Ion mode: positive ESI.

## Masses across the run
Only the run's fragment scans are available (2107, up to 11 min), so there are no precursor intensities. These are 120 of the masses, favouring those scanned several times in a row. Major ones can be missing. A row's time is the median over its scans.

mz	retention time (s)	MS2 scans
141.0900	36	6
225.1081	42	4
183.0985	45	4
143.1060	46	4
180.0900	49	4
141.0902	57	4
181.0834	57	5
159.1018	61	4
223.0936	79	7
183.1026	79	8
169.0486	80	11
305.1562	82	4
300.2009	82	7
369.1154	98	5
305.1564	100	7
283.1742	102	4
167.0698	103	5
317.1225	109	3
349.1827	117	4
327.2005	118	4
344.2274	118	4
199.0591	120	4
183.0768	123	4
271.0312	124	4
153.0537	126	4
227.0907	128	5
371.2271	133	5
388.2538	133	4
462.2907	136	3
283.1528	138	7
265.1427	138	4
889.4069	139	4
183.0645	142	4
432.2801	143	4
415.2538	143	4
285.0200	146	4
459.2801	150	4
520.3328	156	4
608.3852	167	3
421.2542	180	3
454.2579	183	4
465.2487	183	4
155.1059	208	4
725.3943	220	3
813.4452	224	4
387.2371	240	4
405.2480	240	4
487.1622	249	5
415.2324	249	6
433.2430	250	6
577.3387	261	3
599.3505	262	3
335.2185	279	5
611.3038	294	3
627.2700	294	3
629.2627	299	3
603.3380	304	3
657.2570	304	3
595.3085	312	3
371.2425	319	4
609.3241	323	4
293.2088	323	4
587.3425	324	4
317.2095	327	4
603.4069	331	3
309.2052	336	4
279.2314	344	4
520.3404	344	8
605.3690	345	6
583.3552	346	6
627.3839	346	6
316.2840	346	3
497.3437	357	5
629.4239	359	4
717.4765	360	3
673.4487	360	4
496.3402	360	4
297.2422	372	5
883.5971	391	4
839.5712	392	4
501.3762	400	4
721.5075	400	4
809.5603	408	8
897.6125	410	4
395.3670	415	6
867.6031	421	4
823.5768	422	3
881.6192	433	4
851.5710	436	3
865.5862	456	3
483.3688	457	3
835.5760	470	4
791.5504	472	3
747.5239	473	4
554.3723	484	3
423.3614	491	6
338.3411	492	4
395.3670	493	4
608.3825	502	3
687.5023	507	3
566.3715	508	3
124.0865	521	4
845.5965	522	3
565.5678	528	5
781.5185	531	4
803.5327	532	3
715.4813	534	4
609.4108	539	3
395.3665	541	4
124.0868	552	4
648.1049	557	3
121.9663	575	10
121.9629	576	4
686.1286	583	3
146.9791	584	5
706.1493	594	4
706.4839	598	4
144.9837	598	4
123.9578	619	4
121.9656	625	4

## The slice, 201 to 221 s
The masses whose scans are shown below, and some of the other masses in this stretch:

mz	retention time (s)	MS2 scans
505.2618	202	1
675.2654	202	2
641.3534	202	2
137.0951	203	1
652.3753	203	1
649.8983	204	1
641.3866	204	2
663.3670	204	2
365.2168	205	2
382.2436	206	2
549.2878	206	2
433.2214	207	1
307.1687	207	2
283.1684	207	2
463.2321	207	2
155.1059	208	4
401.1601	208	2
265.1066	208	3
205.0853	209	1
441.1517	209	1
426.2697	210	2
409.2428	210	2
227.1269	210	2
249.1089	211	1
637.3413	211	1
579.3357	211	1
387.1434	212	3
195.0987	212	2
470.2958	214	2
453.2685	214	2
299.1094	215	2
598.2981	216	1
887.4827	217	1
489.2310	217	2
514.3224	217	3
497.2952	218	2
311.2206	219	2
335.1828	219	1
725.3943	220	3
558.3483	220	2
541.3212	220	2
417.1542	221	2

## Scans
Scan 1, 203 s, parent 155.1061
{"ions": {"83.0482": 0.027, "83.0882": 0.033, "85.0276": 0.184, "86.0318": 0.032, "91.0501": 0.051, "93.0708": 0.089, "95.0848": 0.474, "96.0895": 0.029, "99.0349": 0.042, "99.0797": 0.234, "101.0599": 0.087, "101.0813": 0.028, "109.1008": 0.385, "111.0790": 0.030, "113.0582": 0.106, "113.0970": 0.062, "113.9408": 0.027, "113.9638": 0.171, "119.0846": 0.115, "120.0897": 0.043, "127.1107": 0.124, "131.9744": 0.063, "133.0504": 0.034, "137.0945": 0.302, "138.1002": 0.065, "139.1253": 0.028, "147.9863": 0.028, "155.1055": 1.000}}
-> Best ion formula, uncertain: C9H15O2+. This scan alone may not settle the call. Estimated probability 0.86.
Assigned peaks: 155.1055: C9H15O2+ (precursor) | 137.0945: C9H13O+ (H2O lost) | 127.1107: C8H15O+ (CO lost) | 119.0846: C9H11+ (2 H2O lost) | 113.0582: C6H9O2+ (C3H6 lost) | 111.0790: C7H11O+ (C2H4O lost) | 109.1008: C8H13+ (CH2O2 lost) | 101.0599: C5H9O2+ (C4H6 lost) | 99.0797: C6H11O+ (C3H4O lost) | 95.0848: C7H11+ (C2H4O2 lost) | 85.0276: C4H5O2+ (C5H10 lost) | 83.0482: C5H7O+ (C4H8O lost)

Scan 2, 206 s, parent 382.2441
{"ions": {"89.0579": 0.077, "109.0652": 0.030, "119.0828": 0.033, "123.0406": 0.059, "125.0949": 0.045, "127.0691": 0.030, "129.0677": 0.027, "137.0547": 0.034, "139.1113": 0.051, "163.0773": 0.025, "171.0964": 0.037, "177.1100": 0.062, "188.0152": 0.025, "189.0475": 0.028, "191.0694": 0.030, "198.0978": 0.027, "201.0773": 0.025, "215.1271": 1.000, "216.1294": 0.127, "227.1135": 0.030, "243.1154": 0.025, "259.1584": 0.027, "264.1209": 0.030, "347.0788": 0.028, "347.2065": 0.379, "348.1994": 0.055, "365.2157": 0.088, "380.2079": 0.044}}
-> Ion C17H36NO8+, likely [M+NH4]+ of C17H32O8; structure open. Much of the strong signal is not assigned to this ion.

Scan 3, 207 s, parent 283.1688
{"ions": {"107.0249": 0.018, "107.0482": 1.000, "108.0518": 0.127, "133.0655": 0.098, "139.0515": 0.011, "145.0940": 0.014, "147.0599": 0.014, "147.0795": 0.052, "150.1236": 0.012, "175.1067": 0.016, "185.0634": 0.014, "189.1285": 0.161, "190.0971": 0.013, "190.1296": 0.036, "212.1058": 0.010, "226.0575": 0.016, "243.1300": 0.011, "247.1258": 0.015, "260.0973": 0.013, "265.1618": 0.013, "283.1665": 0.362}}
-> Best ion formula, uncertain: C19H23O2+. This scan alone may not settle the call. Estimated probability 0.89.
Assigned peaks: 283.1665: C19H23O2+ (precursor) | 147.0795: C10H11O+ | 107.0482: C7H7O+
Structure candidates, most likely first: 4-[1-(4-hydroxyphenyl)-3-methylcyclohexyl]phenol, CC1CCCC(c2ccc(O)cc2)(c2ccc(O)cc2)C1 as [M+H]+: 0.04 | Centrolobol, Oc1ccc(CCCCC(O)CCc2ccc(O)cc2)cc1 as [M+H-H2O]+: 0.03 | 4-[1-(4-hydroxyphenyl)-4-methylcyclohexyl]phenol, CC1CCC(c2ccc(O)cc2)(c2ccc(O)cc2)CC1 as [M+H]+: 0.03 | something else: 0.90

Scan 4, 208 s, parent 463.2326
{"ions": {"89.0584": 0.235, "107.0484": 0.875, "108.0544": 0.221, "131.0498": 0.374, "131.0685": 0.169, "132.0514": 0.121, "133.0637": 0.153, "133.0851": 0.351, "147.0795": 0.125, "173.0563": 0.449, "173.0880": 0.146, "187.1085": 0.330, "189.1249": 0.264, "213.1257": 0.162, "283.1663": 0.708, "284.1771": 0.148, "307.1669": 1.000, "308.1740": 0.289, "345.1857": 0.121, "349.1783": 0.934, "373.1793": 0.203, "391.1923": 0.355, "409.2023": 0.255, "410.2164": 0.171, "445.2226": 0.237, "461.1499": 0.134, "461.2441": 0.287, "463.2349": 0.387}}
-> Ion formula C25H35O8+; adduct and structure open. This scan alone may not settle the call.

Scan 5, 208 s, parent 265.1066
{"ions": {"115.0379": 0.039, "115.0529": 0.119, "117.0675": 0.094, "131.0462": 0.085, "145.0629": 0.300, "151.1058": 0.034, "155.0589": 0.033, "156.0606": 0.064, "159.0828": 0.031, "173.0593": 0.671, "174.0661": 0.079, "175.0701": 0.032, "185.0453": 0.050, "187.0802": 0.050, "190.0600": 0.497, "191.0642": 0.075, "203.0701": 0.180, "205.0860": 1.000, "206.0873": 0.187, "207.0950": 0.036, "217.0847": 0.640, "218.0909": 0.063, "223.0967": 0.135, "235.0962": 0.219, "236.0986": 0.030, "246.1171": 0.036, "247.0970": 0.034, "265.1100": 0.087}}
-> Ion formula C14H17O5+; adduct and structure open. This scan alone may not settle the call. Estimated probability 0.98.
Assigned peaks: 235.0962: C13H15O4+ (CH2O lost) | 217.0847: C13H13O3+ (CH4O2 lost) | 205.0860: C12H13O3+ (C2H4O2 lost) | 203.0701: C12H11O3+ (C2H6O2 lost) | 173.0593: C11H9O2+ (C3H8O3 lost) | 115.0529: C9H7+

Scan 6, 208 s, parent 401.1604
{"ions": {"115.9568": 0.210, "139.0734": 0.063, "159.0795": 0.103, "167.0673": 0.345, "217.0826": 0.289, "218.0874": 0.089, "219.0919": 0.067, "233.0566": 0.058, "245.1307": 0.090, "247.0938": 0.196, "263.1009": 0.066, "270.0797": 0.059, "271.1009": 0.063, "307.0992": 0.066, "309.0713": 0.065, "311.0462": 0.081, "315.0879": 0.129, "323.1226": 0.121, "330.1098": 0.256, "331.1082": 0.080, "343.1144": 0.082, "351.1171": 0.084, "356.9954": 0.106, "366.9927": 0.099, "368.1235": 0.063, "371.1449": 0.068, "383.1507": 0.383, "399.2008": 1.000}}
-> Ion formula C22H25O7+; adduct and structure open. This scan alone may not settle the call.

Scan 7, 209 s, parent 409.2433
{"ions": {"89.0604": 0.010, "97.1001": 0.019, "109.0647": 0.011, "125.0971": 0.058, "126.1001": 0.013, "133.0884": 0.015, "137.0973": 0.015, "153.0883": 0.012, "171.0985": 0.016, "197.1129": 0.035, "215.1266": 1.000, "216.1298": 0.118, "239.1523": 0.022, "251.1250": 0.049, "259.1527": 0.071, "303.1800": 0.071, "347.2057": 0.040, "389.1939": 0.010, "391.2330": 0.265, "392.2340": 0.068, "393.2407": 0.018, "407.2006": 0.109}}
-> Tentatively C#CCOCCOCCOCCOCCOCCOCCOCCOCCO or a related isomer (C19H36O9, [M+H]+). This scan alone may not settle the call. Estimated probability 0.51.
Assigned peaks: 303.1800: C15H27O6+ | 259.1527: C13H23O5+ | 215.1266: C11H19O4+
Structure candidates for C19H36O9 [M+H]+, most likely first: C#CCOCCOCCOCCOCCOCCOCCOCCOCCO: 0.35 | CC(C)=CC(=O)OCCOCCOCCOCCOCCOCCOCCO: 0.05 | something else: 0.60

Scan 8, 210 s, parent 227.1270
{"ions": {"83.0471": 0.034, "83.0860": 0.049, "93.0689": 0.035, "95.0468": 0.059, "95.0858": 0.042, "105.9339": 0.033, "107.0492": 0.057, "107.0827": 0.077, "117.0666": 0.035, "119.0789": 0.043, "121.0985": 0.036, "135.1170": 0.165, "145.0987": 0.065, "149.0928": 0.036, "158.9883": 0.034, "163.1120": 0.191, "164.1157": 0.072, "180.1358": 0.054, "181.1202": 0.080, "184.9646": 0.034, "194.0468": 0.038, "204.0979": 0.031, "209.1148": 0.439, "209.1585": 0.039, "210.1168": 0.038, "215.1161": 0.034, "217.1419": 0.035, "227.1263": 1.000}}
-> Ion formula C12H19O4+; adduct and structure open. This scan alone may not settle the call.

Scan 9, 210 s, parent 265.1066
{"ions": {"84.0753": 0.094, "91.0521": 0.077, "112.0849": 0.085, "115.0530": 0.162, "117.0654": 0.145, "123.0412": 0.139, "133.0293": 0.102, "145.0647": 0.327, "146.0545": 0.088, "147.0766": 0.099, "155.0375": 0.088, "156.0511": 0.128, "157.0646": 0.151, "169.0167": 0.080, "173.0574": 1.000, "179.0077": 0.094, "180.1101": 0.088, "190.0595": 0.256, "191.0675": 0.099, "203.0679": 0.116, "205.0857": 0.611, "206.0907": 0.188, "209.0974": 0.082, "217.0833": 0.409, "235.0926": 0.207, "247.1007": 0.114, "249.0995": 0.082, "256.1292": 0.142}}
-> Best ion formula, uncertain: C14H17O5+. Much of the strong signal is not assigned to this ion.

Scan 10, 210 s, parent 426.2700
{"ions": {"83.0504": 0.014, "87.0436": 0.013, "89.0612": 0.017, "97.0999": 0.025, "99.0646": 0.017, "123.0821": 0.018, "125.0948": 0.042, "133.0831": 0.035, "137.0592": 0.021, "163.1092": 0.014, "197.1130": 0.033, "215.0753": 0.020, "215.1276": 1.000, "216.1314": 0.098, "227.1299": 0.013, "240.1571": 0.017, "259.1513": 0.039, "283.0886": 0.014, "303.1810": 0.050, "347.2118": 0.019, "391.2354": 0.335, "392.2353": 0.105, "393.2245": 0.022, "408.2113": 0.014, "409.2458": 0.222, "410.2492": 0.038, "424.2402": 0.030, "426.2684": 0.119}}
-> Comes out with scan 7, and together they fit one molecule, C19H36O9, as [M+H]+ there and [M+NH4]+ here. The ion is then C19H40NO9+.
Assigned peaks: 426.2684: C19H40NO9+ (precursor) | 215.1276: C11H19O4+ | 125.0948: C8H13O+
Structure candidates for C19H36O9 [M+NH4]+, most likely first: O=C(O)CCCCCCCC(=O)OCCOCCOCCOCCOCCO (in silico): 0.16 | something else: 0.84

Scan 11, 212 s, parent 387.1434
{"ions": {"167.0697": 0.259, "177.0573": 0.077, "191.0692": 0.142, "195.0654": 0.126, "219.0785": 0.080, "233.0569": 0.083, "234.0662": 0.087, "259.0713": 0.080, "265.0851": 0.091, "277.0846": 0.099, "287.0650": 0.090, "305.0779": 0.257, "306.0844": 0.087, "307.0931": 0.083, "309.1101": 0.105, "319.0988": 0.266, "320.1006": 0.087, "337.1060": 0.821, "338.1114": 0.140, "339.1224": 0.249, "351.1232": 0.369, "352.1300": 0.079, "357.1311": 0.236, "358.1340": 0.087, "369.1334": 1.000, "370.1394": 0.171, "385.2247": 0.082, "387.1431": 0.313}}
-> Ion C21H23O7+, likely [M+H]+ of C21H22O7; structure open.

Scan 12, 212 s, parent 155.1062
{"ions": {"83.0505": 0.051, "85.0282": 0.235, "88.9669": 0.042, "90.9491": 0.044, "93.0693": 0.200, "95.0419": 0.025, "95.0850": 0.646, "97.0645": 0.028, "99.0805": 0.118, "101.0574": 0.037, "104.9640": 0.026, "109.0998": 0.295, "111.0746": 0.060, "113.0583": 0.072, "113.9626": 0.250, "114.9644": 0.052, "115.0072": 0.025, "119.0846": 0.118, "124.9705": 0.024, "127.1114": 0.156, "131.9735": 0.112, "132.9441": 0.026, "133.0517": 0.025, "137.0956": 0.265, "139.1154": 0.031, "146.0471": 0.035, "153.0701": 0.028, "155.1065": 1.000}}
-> Ion C9H15O2+, likely [M+H]+ of C9H14O2; structure open. Estimated probability 0.92. Likely class: Lactones. This scan alone may not settle the call.
Assigned peaks: 155.1065: C9H15O2+ (precursor) | 137.0956: C9H13O+ (H2O lost) | 127.1114: C8H15O+ (CO lost) | 119.0846: C9H11+ (2 H2O lost) | 113.0583: C6H9O2+ (C3H6 lost) | 109.0998: C8H13+ (CH2O2 lost) | 99.0805: C6H11O+ (C3H4O lost) | 97.0645: C6H9O+ (C3H6O lost) | 95.0850: C7H11+ (C2H4O2 lost) | 93.0693: C7H9+ (C2H6O2 lost) | 85.0282: C4H5O2+ (C5H10 lost)
Structure candidates for C9H14O2 [M+H]+, most likely first: Octahydrocoumarin, trans-(-)-, O=C1CCC2CCCCC2O1: 0.30 | 5-pent-1-enyloxolan-2-one, CCCC=CC1CCC(=O)O1: 0.16 | 5-(3-methylbut-1-enyl)oxolan-2-one, CC(C)C=CC1CCC(=O)O1: 0.04 | 5-(2,2-dimethylcyclopropyl)oxolan-2-one, CC1(C)CC1C1CCC(=O)O1: 0.03 | something else: 0.47

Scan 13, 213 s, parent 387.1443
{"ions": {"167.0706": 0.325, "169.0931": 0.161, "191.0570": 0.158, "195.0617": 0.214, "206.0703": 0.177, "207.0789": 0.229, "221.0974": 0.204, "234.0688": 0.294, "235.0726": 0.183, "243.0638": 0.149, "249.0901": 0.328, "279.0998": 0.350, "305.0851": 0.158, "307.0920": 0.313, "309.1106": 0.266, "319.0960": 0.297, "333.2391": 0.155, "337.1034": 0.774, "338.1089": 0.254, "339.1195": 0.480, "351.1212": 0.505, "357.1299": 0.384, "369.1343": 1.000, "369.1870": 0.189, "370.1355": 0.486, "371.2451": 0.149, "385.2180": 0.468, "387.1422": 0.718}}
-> Best ion formula, uncertain: C21H23O7+.

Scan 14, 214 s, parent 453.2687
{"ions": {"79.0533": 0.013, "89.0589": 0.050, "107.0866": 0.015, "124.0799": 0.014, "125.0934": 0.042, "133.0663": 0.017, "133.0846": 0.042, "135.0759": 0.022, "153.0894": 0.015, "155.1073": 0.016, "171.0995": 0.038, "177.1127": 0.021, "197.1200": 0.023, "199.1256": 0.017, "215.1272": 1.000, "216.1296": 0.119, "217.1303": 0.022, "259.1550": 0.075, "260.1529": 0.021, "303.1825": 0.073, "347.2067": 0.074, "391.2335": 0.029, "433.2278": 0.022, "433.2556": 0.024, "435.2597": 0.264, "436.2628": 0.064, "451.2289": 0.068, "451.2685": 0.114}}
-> Ion C21H41O10+, likely [M+H]+ of C21H40O10; structure open. This scan alone may not settle the call. Estimated probability 0.79.
Assigned peaks: 215.1272: C11H19O4+ | 133.0846: C6H13O3+ | 89.0589: C4H9O2+
Structure candidates for C21H40O10 [M+H]+, most likely first: O=C(O)CCCCCCCC(=O)OCCOCCOCCOCCOCCOCCO (in silico): 0.15 | something else: 0.85

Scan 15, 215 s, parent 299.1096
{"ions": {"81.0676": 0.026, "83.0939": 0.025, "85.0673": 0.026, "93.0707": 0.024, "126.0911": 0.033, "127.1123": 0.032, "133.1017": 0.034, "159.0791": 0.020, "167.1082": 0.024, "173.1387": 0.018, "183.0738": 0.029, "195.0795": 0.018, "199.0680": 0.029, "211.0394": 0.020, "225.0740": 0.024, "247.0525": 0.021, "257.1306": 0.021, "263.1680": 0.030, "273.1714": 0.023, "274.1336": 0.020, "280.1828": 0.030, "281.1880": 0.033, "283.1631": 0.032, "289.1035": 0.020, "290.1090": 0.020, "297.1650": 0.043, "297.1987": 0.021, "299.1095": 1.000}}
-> Best ion formula, uncertain: C12H20NaO7+. This scan alone may not settle the call.

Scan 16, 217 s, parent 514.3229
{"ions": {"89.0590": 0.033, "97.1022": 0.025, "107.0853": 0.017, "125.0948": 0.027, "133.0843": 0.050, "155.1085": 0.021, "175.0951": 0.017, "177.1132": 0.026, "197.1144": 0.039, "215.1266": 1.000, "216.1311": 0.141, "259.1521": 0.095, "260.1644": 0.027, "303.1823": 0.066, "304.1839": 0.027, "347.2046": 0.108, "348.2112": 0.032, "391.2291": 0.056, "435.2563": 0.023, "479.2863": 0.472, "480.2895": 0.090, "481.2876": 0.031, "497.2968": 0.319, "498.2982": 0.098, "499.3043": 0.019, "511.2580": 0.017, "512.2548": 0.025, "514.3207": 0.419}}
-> Ion C23H48NO11+, likely [M+NH4]+ of C23H44O11; structure open.

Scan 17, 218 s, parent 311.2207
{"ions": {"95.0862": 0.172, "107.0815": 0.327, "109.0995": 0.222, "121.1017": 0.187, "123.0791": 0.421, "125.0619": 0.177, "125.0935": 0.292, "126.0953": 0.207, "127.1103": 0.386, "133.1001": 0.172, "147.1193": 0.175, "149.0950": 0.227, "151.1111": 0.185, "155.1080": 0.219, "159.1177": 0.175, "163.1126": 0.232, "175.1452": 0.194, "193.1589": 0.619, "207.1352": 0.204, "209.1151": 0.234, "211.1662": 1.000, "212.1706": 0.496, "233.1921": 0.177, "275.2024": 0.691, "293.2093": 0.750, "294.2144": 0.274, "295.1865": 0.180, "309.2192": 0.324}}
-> Ion formula C18H31O4+; adduct and structure open. This scan alone may not settle the call. Much of the strong signal is not assigned to this ion.

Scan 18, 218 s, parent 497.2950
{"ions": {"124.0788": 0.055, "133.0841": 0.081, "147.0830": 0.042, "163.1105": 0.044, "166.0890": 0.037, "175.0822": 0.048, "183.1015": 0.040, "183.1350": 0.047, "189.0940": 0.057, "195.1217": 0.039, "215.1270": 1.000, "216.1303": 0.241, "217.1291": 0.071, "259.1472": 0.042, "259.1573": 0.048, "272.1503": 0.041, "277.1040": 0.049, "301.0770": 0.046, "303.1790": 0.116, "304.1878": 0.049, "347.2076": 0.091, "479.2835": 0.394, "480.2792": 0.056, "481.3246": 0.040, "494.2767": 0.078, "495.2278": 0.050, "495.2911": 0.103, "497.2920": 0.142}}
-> Appears at about the same time as scan 16, and the two masses fit one molecule, C23H44O11, as [M+NH4]+ there and [M+H]+ here. That would make the ion C23H45O11+.
Assigned peaks: 497.2920: C23H45O11+ (precursor) | 479.2835: C23H43O10+ (H2O lost) | 303.1790: C15H27O6+ | 259.1472: C20H19+ | 215.1270: C11H19O4+ | 163.1105: C11H15O+
Structure candidates for C23H44O11 [M+H]+, most likely first: O=C(CCCCCCCC(=O)OCCOCCOCCOCCO)OCCOCCOCCO (in silico): 0.06 | O=C(O)CCCCCCCC(=O)OCCOCCOCCOCCOCCOCCOCCO (in silico): 0.04 | something else: 0.90

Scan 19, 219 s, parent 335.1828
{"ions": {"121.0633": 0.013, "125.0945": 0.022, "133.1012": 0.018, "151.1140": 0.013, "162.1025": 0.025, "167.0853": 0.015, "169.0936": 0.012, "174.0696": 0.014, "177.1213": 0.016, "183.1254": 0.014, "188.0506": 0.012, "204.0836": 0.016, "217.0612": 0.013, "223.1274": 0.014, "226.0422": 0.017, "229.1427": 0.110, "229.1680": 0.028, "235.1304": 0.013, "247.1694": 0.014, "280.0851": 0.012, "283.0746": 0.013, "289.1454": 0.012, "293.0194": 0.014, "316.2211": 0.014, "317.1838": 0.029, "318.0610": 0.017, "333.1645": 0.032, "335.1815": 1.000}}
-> Best ion formula, uncertain: C17H28NaO5+. This scan alone may not settle the call.

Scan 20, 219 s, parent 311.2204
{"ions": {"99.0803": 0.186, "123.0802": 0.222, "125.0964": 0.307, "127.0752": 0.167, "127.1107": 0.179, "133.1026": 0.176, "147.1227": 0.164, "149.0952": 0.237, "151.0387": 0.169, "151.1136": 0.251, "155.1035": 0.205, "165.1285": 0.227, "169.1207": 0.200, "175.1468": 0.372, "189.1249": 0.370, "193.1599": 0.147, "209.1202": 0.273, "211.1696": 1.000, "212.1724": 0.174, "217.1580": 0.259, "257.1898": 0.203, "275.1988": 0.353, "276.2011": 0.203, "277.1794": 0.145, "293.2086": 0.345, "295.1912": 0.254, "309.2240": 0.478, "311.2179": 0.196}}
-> Ion formula C18H31O4+; adduct and structure open. This scan alone may not settle the call.

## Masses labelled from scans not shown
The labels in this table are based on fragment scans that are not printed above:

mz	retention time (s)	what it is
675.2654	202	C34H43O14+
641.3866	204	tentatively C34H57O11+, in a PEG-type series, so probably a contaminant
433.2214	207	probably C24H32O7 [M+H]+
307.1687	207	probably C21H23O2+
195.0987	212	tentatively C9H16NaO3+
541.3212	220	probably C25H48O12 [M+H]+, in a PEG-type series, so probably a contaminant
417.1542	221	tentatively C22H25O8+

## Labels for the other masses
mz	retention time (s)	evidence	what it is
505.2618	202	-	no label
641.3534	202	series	likely a PEG-type polymer or detergent, in a series with steps of C2H4O
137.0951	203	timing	probably [M+H-H2O]+ of the molecule that gives 155.1059 (C9H14O2)
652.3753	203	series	likely a PEG-type polymer or detergent, in a series with steps of C2H4O
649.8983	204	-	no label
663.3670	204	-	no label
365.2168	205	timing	probably [M+H]+ of the molecule that gives 382.2436 (C17H32O8), in a PEG-type series, so probably a contaminant
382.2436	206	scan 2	probably C17H32O8 [M+NH4]+ (the spectrum may be mixed), in a PEG-type series, so probably a contaminant
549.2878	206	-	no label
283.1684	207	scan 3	tentatively C19H23O2+
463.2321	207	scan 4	probably C25H35O8+
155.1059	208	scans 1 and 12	probably C9H14O2 [M+H]+
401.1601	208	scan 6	probably C22H25O7+
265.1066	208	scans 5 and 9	probably C14H17O5+
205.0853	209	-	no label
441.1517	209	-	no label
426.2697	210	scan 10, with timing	probably [M+NH4]+ of the molecule that gives 409.2428 (tentatively C#CCOCCOCCOCCOCCOCCOCCOCCOCCO or an isomer), usually a lab contaminant
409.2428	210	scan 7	tentatively C#CCOCCOCCOCCOCCOCCOCCOCCOCCO or an isomer, C19H36O9 [M+H]+, usually a lab contaminant
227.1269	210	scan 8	probably C12H19O4+
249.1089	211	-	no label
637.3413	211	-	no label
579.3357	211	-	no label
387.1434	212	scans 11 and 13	probably C21H22O7 [M+H]+
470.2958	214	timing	probably [M+NH4]+ of the molecule that gives 453.2685 (C21H40O10), in a PEG-type series, so probably a contaminant
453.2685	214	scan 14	probably C21H40O10 [M+H]+, in a PEG-type series, so probably a contaminant
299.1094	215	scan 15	tentatively C12H20NaO7+
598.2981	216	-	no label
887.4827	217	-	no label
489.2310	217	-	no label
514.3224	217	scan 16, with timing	probably [M+NH4]+ of the molecule that gives 497.2952 (C23H44O11), in a PEG-type series, so probably a contaminant
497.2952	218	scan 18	probably C23H44O11 [M+H]+, in a PEG-type series, so probably a contaminant
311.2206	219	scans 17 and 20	probably C18H31O4+ (the spectrum may be mixed)
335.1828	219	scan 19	tentatively C17H28NaO5+
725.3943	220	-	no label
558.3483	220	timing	probably [M+NH4]+ of the molecule that gives 541.3212 (C25H48O12), in a PEG-type series, so probably a contaminant

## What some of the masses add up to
- At 206 s, 2 masses probably come from one molecule, C17H32O8, in a PEG-type series, so probably a contaminant: 382.2436 [M+NH4]+ and 365.2168 [M+H]+.
- At 208 s, 2 masses probably come from one molecule, C9H14O2: 155.1059 [M+H]+ and 137.0951 [M+H-H2O]+.
- At 210 s, 2 masses probably come from one molecule, tentatively C#CCOCCOCCOCCOCCOCCOCCOCCOCCO or an isomer (C19H36O9), usually a lab contaminant: 409.2428 [M+H]+ and 426.2697 [M+NH4]+.
- At 214 s, 2 masses probably come from one molecule, C21H40O10, in a PEG-type series, so probably a contaminant: 453.2685 [M+H]+ and 470.2958 [M+NH4]+.
- At 218 s, 2 masses probably come from one molecule, C23H44O11, in a PEG-type series, so probably a contaminant: 497.2952 [M+H]+ and 514.3224 [M+NH4]+.
- At 220 s, 2 masses probably come from one molecule, C25H48O12, in a PEG-type series, so probably a contaminant: 541.3212 [M+H]+ and 558.3483 [M+NH4]+.